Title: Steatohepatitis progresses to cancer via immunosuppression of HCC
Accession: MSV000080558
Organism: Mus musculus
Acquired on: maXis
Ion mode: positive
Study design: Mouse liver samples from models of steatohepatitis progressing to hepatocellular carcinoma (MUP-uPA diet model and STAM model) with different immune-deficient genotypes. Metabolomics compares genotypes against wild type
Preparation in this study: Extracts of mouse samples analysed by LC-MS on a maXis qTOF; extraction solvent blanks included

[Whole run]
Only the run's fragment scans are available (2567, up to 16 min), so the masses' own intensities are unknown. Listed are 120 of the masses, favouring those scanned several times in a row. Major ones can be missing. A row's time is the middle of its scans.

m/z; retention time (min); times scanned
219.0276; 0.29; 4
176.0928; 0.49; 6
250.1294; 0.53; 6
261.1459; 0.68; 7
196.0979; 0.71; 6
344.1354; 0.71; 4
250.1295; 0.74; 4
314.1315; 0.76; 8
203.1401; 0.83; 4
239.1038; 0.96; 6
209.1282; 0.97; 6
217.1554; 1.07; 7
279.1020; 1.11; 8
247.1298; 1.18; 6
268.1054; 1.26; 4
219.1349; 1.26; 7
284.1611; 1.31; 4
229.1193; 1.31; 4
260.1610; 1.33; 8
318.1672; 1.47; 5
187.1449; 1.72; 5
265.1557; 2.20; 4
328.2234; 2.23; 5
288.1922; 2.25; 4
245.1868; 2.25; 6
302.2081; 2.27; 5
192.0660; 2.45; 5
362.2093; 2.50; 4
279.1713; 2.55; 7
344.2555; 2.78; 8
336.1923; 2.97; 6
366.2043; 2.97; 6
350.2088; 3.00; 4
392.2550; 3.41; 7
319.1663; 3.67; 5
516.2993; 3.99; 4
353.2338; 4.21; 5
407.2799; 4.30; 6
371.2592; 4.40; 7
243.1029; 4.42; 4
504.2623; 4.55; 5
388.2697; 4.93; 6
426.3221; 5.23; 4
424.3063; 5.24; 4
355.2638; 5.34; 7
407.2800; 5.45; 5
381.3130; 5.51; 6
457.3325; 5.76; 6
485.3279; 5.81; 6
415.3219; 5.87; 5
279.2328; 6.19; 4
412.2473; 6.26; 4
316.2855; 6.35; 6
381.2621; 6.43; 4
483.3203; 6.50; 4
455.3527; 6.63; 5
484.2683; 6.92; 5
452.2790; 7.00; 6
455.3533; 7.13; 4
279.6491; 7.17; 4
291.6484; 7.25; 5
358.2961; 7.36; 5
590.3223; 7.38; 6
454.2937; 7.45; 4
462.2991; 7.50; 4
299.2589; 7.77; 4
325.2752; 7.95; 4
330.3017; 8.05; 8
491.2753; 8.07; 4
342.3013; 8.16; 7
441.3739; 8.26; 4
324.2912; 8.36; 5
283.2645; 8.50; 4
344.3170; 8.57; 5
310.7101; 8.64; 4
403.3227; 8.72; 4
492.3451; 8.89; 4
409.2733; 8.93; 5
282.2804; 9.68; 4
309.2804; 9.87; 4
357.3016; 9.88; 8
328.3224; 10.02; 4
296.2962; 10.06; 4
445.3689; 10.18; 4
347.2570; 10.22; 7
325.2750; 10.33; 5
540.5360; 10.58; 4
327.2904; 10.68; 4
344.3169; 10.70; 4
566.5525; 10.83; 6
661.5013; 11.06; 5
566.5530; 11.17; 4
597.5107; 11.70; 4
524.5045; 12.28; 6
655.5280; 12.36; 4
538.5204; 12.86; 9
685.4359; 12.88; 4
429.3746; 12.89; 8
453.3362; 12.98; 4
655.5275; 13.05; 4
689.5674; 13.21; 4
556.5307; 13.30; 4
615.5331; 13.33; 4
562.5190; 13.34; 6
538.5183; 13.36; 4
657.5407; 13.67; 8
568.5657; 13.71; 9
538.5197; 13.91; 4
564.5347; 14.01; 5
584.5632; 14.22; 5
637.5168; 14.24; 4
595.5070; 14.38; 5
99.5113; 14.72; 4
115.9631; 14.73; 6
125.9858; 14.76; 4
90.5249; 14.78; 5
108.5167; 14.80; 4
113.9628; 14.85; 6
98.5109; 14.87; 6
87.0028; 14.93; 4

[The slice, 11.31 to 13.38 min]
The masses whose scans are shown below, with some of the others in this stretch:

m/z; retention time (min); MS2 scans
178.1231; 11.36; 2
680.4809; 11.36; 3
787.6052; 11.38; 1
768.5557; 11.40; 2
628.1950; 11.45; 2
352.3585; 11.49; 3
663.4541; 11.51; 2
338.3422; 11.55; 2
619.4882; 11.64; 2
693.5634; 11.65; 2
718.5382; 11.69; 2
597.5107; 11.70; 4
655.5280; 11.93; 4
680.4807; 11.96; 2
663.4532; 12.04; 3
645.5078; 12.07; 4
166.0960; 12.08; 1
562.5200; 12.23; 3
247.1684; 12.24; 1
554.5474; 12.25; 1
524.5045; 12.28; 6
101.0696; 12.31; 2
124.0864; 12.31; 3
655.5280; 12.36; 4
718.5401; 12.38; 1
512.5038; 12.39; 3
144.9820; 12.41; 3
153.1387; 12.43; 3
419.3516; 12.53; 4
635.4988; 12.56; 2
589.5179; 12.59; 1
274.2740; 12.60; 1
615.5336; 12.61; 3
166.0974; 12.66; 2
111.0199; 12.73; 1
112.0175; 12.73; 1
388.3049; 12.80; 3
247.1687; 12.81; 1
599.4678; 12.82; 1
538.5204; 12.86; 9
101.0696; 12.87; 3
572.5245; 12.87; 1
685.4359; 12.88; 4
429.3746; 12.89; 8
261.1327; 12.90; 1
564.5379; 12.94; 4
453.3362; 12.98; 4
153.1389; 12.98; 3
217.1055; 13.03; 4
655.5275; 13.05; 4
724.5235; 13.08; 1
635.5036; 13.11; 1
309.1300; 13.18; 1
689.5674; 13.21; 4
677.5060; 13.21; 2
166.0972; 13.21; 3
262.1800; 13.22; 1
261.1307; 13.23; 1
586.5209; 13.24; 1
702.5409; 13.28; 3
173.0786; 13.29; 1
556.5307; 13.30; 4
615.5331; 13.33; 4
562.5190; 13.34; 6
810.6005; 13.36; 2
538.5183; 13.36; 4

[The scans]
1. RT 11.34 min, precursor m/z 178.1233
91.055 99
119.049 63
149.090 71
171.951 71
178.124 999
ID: Composition C11H16NO+; not identified further.
Peak assignments:
  91.055 = C7H7+ (C4H9NO lost)
  119.049 = C8H7O+ (C3H9N lost)
  178.124 = precursor

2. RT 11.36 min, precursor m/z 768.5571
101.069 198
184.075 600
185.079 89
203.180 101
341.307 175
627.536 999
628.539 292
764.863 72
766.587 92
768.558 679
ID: Composition C43H79NO8P+; not identified further. Likely class: Glycerophospholipids.
Peak assignments:
  203.180 = C15H23+
  341.307 = C21H41O3+
  627.536 = C41H71O4+ (C2H8NO4P lost)
  768.558 = precursor

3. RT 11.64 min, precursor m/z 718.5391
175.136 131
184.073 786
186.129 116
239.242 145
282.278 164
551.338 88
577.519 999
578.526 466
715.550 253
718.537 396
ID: Composition C39H77NO8P+; not identified further. Likely class: Glycerophospholipids.
Peak assignments:
  184.073 = C5H15NO4P+
  186.129 = C13H16N+
  282.278 = C18H36NO+
  577.519 = C37H69O4+ (C2H8NO4P lost)
  578.526 = C33H73NO4P+ (C6H4O4 lost)
  718.537 = precursor

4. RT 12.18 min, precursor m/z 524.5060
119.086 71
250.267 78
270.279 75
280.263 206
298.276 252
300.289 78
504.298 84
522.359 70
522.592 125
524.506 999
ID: Ion formula probably C33H66NO3+. A better scan would help confirm this.

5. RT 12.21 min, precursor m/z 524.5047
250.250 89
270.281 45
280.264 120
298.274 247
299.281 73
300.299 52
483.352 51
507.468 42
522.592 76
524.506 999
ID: Ion formula probably C33H66NO3+.

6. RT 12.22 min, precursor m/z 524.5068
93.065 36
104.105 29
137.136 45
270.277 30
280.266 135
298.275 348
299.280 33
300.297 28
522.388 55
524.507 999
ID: Ion formula probably C33H66NO3+. A better scan would help confirm this.
Peak assignments:
  270.277 = C17H36NO+
  280.266 = C18H34NO+
  298.275 = C18H36NO2+
  524.507 = precursor

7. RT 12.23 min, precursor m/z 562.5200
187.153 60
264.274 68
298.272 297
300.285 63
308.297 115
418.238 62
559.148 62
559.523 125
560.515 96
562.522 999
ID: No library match. Formula: undetermined.

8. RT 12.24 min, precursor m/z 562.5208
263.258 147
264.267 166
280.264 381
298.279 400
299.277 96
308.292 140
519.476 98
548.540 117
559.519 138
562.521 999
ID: [M+H]+ of Cer 18:1;O2/18:2, C36H67NO3 (rule-based lipid annotation).
Peak assignments:
  264.267 = C18H34N+
  280.264 = C18H34NO+
  308.292 = C20H38NO+
  519.476 = C34H63O3+ (C2H5N lost)
  562.521 = precursor

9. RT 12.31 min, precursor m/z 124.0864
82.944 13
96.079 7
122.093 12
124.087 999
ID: Ion formula probably C6H10N3+. A better scan would help confirm this.

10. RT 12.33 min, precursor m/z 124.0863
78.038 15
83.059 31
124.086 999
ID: Composition C6H10N3+; not identified further. A better scan would help confirm this.
Peak assignments:
  83.059 = C4H7N2+ (C2H3N lost)
  124.086 = precursor

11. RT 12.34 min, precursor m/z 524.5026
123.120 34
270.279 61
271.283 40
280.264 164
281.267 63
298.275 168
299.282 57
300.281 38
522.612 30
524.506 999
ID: Likely the lipid Cer 33:1;O2 (C33H65NO3, [M+H]+).
Peak assignments:
  270.279 = C17H36NO+
  280.264 = C18H34NO+
  298.275 = C18H36NO2+
  524.506 = precursor

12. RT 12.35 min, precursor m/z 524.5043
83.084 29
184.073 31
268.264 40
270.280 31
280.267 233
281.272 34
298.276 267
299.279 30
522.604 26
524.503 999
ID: Tentatively the lipid Cer 33:1;O2 (C33H65NO3, [M+H]+).

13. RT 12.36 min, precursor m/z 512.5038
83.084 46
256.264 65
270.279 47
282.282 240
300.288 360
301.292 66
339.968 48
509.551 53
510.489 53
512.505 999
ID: Ion formula probably C32H66NO3+.

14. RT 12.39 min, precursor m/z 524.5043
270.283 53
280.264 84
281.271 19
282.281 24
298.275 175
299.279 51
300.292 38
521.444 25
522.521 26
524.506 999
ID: Ion formula probably C33H66NO3+.
Peak assignments:
  280.264 = C18H34NO+
  298.275 = C18H36NO2+
  300.292 = C18H38NO2+
  524.506 = precursor

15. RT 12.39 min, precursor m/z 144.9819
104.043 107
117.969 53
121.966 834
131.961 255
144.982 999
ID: Likely inorganic or metal-containing ion. A better scan would help confirm this.

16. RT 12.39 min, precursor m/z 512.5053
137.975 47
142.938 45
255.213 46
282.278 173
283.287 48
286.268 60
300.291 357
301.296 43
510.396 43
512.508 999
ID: Ion formula probably C32H66NO3+.
Peak assignments:
  282.278 = C18H36NO+
  300.291 = C18H38NO2+
  512.508 = precursor

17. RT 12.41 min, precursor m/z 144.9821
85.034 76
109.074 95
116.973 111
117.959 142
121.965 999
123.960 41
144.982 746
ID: Likely inorganic or metal-containing ion.

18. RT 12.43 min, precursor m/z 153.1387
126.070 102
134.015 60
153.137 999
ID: Ion formula probably C9H17N2+. A better scan would help confirm this.

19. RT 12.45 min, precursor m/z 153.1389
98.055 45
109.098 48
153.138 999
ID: Ion formula probably C9H17N2+. A better scan would help confirm this.

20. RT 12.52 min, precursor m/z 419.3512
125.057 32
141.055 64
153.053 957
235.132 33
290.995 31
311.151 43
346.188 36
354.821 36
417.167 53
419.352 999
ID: Ion formula probably C27H47O3+. A better scan would help confirm this.

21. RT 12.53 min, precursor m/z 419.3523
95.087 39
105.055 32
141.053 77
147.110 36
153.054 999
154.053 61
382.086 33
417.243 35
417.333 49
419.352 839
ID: Ion formula probably C27H47O3+. A better scan would help confirm this.
Peak assignments:
  153.054 = C8H9O3+
  419.352 = precursor

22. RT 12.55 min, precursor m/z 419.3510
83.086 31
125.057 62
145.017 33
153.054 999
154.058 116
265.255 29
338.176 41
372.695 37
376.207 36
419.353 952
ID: Ion formula probably C27H47O3+. A better scan would help confirm this.
Peak assignments:
  153.054 = C8H9O3+
  419.353 = precursor

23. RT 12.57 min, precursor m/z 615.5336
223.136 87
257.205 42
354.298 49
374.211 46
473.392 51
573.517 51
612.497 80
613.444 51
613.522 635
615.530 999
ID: Ion formula probably C40H71O4+. A better scan would help confirm this.

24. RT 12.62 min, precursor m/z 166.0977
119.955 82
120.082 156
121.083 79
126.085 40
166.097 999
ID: Ion formula probably C8H12N3O+. A better scan would help confirm this.

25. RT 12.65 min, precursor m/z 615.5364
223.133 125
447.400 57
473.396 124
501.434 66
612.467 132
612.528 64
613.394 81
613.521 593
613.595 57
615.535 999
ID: Ion formula probably C40H71O4+.

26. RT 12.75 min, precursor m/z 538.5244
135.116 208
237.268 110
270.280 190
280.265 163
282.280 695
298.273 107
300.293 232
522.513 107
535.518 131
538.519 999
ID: Ion formula probably C34H68NO3+.

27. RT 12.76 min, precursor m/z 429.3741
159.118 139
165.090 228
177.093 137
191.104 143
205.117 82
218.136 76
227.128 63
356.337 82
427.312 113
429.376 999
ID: Composition C29H49O2+; not identified further.

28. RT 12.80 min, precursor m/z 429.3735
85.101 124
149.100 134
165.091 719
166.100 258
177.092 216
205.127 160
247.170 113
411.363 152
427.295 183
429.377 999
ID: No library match. Formula candidates: C29H49O2+ 0.86; C24H49N2O4+ 0.11. If C29H49O2+: assigned product ions: 411.363 C29H47O+, 247.170 C16H23O2+, 177.092 C11H13O2+, 165.091 C10H13O2+, 85.101 C6H13+. Precursor loses H2O to 411.363.

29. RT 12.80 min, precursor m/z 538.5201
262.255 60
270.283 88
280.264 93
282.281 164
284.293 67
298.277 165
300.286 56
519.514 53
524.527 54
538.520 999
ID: Ion formula probably C34H68NO3+.

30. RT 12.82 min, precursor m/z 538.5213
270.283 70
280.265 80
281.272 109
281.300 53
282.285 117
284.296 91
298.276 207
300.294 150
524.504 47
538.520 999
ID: Ion formula probably C34H68NO3+.

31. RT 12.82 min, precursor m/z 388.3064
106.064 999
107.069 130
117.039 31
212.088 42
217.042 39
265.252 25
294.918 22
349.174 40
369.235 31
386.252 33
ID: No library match. Formula candidates: C21H42NO5+ 0.50.

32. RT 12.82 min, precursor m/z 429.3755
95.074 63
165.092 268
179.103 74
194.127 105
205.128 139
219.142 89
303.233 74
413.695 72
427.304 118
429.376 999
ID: Ion formula probably C29H49O2+.

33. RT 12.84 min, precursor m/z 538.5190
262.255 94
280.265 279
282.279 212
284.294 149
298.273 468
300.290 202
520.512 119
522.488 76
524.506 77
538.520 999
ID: Ion formula probably C34H68NO3+.
Peak assignments:
  280.265 = C18H34NO+
  282.279 = C18H36NO+
  284.294 = C18H38NO+
  298.273 = C18H36NO2+
  300.290 = C18H38NO2+
  520.512 = C34H66NO2+ (H2O lost)
  522.488 = C33H64NO3+ (CH4 lost)
  524.506 = C33H66NO3+ (CH2 lost)
  538.520 = precursor

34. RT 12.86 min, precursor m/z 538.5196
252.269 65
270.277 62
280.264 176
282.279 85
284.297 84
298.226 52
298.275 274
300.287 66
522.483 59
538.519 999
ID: Ion formula probably C34H68NO3+.
Peak assignments:
  252.269 = C17H34N+
  270.277 = C17H36NO+
  280.264 = C18H34NO+
  282.279 = C18H36NO+
  284.297 = C18H38NO+
  298.275 = C18H36NO2+
  300.287 = C18H38NO2+
  522.483 = C33H64NO3+ (CH4 lost)
  538.519 = precursor

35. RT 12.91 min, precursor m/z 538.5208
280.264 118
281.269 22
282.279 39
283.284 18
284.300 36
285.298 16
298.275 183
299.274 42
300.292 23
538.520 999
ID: Likely the lipid Cer 34:1;O2 (C34H67NO3, [M+H]+).
Peak assignments:
  280.264 = C18H34NO+
  282.279 = C18H36NO+
  298.275 = C18H36NO2+
  538.520 = precursor

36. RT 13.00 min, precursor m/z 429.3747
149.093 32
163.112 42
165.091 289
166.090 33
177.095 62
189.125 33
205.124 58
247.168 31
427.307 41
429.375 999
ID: Composition C29H49O2+; not identified further.
Peak assignments:
  163.112 = C11H15O+
  165.091 = C10H13O2+
  247.168 = C16H23O2+ (C13H26 lost)
  429.375 = precursor

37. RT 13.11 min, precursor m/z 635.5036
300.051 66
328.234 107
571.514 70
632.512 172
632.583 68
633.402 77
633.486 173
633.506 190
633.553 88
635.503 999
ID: Ion formula probably C40H68NaO4+. This ion alone may not settle the call.

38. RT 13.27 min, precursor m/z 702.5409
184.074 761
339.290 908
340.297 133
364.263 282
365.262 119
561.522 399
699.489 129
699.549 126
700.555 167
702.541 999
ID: Composition C39H77NO7P+; not identified further. Likely class: Glycerophospholipids.
Peak assignments:
  184.074 = C5H15NO4P+
  339.290 = C21H39O3+
  561.522 = C37H69O3+ (C2H8NO4P lost)
  702.541 = precursor

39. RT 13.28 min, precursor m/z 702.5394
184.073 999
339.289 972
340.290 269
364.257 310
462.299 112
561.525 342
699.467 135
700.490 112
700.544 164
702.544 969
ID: Composition C39H77NO7P+; not identified further. Likely class: Glycerophospholipids.
Peak assignments:
  184.073 = C5H15NO4P+
  339.289 = C21H39O3+
  462.299 = C23H45NO6P+
  561.525 = C37H69O3+ (C2H8NO4P lost)
  702.544 = precursor

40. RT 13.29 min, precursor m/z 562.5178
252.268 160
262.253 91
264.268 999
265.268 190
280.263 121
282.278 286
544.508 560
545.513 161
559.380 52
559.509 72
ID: Level 3: Cer 18:1;O2/18:2 | C36H67NO3 | [M+H]+.
Peak assignments:
  252.268 = C17H34N+
  262.253 = C18H32N+
  264.268 = C18H34N+
  280.263 = C18H34NO+
  282.278 = C18H36NO+
  544.508 = C36H66NO2+ (H2O lost)

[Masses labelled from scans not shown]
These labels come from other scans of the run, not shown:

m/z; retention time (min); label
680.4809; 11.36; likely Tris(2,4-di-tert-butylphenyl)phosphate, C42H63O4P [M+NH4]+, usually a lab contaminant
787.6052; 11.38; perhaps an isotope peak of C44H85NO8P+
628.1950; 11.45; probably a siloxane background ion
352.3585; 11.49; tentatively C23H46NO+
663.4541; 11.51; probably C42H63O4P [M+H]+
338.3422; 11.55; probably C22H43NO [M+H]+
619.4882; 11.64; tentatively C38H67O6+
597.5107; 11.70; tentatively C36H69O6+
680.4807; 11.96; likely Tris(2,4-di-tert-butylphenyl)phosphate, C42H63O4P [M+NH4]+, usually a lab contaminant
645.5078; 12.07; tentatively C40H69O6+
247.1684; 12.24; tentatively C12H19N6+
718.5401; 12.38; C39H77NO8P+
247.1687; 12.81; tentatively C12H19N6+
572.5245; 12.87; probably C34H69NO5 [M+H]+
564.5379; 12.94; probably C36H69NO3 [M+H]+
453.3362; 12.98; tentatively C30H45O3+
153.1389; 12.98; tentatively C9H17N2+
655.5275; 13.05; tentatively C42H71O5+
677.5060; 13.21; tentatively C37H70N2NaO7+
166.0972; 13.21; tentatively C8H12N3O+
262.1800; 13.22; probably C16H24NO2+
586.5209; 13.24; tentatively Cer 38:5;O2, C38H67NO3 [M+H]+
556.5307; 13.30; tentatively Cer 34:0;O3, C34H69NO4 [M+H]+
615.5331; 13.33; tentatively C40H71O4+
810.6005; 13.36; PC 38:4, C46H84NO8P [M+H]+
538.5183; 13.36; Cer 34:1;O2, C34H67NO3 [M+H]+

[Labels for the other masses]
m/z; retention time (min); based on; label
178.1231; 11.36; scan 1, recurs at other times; C11H16NO+ (perhaps background, or a peak's tail)
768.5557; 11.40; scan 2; C43H79NO8P+
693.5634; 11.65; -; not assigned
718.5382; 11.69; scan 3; C39H77NO8P+
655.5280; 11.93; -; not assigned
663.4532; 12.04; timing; probably [M+H]+ of the molecule that gives 680.4807 (likely Tris(2,4-di-tert-butylphenyl)phosphate), usually a lab contaminant
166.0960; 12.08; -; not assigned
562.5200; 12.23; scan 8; Cer 18:1;O2/18:2, C36H67NO3 [M+H]+
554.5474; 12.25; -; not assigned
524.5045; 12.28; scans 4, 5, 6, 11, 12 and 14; likely Cer 33:1;O2, C33H65NO3 [M+H]+
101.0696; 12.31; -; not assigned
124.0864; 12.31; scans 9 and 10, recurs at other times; tentatively C6H10N3+ (perhaps background, or a peak's tail)
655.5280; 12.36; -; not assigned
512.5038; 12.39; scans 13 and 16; tentatively C32H66NO3+
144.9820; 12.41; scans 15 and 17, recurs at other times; probably an inorganic or metal-containing ion (perhaps background, or a peak's tail)
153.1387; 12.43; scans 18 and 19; tentatively C9H17N2+
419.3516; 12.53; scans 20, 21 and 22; tentatively C27H47O3+
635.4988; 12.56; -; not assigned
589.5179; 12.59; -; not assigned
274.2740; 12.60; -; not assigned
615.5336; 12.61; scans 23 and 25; tentatively C40H71O4+
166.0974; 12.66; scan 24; tentatively C8H12N3O+
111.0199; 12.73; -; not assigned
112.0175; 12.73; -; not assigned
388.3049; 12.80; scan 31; not assigned
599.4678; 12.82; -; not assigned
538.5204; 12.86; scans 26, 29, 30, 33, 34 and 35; likely Cer 34:1;O2, C34H67NO3 [M+H]+
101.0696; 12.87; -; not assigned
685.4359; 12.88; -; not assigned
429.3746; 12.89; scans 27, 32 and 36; probably C29H49O2+
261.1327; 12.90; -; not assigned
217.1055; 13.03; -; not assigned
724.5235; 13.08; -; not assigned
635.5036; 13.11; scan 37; tentatively C40H68NaO4+
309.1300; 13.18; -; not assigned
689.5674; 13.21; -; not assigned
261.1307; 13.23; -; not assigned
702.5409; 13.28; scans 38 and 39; C39H77NO7P+
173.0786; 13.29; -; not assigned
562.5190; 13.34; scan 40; Cer 18:1;O2/18:2, C36H67NO3 [M+H]+

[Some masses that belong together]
- At 11.96 min, 2 masses probably come from one molecule, likely Tris(2,4-di-tert-butylphenyl)phosphate (C42H63O4P), usually a lab contaminant: 680.4807 [M+NH4]+ and 663.4532 [M+H]+.